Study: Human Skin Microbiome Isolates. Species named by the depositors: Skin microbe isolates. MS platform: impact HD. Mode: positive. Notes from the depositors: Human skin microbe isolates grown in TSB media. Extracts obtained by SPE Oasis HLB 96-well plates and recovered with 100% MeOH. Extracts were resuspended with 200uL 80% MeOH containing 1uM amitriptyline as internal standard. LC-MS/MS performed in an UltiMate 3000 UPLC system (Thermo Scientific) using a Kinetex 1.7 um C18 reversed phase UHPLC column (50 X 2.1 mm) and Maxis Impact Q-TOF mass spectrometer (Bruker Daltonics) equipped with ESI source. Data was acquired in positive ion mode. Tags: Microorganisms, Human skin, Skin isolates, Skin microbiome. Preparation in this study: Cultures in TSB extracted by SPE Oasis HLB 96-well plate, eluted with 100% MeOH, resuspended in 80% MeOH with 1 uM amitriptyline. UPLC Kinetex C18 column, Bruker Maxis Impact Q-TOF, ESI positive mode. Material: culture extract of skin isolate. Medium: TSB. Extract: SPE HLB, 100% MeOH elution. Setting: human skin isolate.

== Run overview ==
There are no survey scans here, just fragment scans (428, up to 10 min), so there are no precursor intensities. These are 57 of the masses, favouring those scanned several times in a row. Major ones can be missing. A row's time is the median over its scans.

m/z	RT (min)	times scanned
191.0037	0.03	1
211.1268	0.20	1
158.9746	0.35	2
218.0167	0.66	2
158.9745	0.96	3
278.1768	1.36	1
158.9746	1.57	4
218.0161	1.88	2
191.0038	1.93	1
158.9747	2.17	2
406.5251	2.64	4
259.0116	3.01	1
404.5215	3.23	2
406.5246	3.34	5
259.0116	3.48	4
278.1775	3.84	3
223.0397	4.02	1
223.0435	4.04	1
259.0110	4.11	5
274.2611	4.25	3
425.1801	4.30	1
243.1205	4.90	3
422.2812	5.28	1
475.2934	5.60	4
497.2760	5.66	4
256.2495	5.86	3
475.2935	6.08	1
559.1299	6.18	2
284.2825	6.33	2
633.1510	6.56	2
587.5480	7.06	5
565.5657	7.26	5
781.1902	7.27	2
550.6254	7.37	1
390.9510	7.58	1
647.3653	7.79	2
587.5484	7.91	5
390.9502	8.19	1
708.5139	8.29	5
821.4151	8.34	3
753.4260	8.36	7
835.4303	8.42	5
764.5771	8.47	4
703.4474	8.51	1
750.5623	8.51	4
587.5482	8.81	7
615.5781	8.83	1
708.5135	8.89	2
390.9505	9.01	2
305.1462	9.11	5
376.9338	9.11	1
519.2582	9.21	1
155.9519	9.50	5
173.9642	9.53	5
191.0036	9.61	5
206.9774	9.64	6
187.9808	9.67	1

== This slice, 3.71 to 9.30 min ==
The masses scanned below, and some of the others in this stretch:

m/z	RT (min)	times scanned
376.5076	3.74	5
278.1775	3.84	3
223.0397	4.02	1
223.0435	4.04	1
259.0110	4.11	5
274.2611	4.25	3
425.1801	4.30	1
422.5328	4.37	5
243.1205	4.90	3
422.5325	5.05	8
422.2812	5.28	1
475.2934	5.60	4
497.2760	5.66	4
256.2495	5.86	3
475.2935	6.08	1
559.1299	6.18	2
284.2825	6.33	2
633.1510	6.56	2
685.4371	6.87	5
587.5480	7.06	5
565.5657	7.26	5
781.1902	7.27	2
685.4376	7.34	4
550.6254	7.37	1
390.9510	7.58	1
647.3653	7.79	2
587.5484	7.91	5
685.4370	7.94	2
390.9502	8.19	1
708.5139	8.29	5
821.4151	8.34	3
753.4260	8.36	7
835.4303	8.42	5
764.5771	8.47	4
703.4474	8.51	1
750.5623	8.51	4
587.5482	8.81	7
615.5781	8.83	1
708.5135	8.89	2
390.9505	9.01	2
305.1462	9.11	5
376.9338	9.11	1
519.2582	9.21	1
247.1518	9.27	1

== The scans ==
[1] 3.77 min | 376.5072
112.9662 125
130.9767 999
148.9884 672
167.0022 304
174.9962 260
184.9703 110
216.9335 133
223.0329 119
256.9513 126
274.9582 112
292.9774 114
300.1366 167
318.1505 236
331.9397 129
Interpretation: Likely inorganic or metal-containing ion. This scan alone may not settle the call. (p = 0.78)

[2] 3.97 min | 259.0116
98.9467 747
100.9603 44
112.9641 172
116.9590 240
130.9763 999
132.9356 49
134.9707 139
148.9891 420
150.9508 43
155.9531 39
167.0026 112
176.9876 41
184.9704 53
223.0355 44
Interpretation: Likely inorganic or metal-containing ion. (p = 0.80)

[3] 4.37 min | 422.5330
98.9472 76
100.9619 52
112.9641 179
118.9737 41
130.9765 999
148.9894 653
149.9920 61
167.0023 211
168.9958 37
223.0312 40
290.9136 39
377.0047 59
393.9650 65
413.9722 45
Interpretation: Likely inorganic or metal-containing ion. (p = 0.80)

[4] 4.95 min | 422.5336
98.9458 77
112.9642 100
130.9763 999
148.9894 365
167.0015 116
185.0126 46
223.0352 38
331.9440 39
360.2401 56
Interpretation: Likely inorganic or metal-containing ion. (p = 0.80)

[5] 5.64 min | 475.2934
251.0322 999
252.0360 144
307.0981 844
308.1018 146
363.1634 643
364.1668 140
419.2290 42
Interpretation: Best ion formula, uncertain: C26H35N8O+. This ion alone may not settle the call. Much of the strong signal is not assigned to this ion.

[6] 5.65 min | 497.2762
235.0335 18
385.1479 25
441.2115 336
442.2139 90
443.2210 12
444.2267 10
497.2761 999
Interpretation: Best ion formula, uncertain: C26H34N8NaO+. This scan alone may not settle the call. (p = 0.78).
Peak assignments:
  441.2115 C22H26N8NaO+ loss of C4H8
  497.2761 C26H34N8NaO+ precursor

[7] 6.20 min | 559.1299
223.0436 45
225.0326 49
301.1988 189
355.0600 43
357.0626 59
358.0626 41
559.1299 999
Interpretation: Best ion formula, uncertain: C26H25ClN6NaO3S+. This scan alone may not settle the call. (p = 0.69).
Structure candidates for C26H25ClN6O3S [M+Na]+, most likely first:
  N#CCCN(C1CCCC1)S(=O)(=O)c1ccc(Nc2ncc3c(n2)-c2ccc(Cl)cc2NC(=O)C3)cc1 (8%)
  [C-]#[N+]CCN(C1CCCC1)S(=O)(=O)c1ccc(Nc2ncc3c(n2)-c2ccc(Cl)cc2NC(=O)C3)cc1 (3%)
  none of these (89%)

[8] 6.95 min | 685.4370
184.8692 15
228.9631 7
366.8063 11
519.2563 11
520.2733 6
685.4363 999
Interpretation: Composition C42H63NaO4P+; not identified further. This ion alone may not settle the call.

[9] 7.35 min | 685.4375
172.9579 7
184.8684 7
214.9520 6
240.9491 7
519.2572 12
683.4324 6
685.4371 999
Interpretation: Composition C42H63NaO4P+; not identified further. This ion alone may not settle the call.

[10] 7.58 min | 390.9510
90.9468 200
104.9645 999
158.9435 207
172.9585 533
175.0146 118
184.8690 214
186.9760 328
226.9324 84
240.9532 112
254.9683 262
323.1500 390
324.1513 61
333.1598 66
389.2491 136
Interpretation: Likely inorganic or metal-containing ion. (p = 0.80)

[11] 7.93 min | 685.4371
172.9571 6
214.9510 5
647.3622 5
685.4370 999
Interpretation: Composition C42H63NaO4P+; not identified further. This ion alone may not settle the call.

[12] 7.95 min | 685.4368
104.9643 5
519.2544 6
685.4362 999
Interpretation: Composition C42H63NaO4P+; not identified further. This ion alone may not settle the call.

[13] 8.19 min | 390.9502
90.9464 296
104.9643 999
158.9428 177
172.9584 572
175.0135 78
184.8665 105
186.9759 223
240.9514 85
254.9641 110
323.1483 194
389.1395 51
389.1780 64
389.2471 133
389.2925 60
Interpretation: Likely inorganic or metal-containing ion. (p = 0.80)

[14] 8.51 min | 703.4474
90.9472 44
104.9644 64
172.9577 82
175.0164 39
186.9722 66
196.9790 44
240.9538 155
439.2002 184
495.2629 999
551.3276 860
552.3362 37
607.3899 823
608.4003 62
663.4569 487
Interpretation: Best ion formula, uncertain: C42H65NaO5P+. (p = 0.87).
Peak assignments:
  439.2002 C24H33NaO4P+
  495.2629 C28H41NaO4P+

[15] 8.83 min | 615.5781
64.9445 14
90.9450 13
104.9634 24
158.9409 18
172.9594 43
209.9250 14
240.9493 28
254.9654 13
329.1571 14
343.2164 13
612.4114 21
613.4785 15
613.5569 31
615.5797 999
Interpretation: Likely inorganic or metal-containing ion. This scan alone may not settle the call. (p = 0.78)

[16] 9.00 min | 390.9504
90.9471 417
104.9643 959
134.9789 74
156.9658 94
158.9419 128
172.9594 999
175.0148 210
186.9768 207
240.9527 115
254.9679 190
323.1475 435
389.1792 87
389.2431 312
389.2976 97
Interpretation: Likely inorganic or metal-containing ion. (p = 0.80)

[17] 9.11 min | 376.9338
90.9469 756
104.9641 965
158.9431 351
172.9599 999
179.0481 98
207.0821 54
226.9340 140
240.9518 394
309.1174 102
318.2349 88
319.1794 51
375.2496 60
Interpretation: Likely inorganic or metal-containing ion. (p = 0.80)

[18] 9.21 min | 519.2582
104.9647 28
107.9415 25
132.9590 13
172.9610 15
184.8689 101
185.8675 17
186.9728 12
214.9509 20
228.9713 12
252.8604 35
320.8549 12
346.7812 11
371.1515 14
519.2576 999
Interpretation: Best ion formula, uncertain: C27H34F3N4O3+. This scan alone may not settle the call.

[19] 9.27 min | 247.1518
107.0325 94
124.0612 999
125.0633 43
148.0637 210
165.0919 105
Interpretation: Not annotated.

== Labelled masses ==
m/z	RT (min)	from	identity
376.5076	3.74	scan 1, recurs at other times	probably an inorganic or metal-containing ion (perhaps background, or a peak's tail)
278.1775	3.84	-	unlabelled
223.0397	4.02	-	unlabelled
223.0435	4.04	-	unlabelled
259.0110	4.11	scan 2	probably an inorganic or metal-containing ion
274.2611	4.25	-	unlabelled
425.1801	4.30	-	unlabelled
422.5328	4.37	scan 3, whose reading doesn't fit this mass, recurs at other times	unlabelled (perhaps background, or a peak's tail)
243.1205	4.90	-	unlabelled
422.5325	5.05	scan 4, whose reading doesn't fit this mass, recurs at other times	unlabelled (perhaps background, or a peak's tail)
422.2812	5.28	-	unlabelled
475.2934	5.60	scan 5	tentatively C26H35N8O+ (the spectrum may be mixed)
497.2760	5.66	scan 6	tentatively C26H34N8NaO+
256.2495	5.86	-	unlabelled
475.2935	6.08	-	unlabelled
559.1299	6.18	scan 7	tentatively C26H25ClN6NaO3S+
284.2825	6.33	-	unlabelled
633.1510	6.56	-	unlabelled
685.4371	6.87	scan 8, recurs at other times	probably C42H63NaO4P+ (perhaps background, or a peak's tail)
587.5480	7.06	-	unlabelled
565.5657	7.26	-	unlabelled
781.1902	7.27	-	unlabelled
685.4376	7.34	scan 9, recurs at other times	probably C42H63NaO4P+ (perhaps background, or a peak's tail)
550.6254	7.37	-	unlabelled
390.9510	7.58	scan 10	probably an inorganic or metal-containing ion
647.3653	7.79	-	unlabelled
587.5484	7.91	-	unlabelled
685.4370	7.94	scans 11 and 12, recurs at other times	probably C42H63NaO4P+ (perhaps background, or a peak's tail)
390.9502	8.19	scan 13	probably an inorganic or metal-containing ion
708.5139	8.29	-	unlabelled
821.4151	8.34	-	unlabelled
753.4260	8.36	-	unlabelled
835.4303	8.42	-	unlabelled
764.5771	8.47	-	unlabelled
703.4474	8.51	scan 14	tentatively C42H65NaO5P+
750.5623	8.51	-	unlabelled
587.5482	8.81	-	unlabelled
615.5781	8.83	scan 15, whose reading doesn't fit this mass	unlabelled
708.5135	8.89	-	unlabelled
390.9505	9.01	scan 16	probably an inorganic or metal-containing ion
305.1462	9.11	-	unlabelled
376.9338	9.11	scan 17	probably an inorganic or metal-containing ion
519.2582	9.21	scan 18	tentatively C27H34F3N4O3+
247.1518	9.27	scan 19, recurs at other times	unlabelled (perhaps background, or a peak's tail)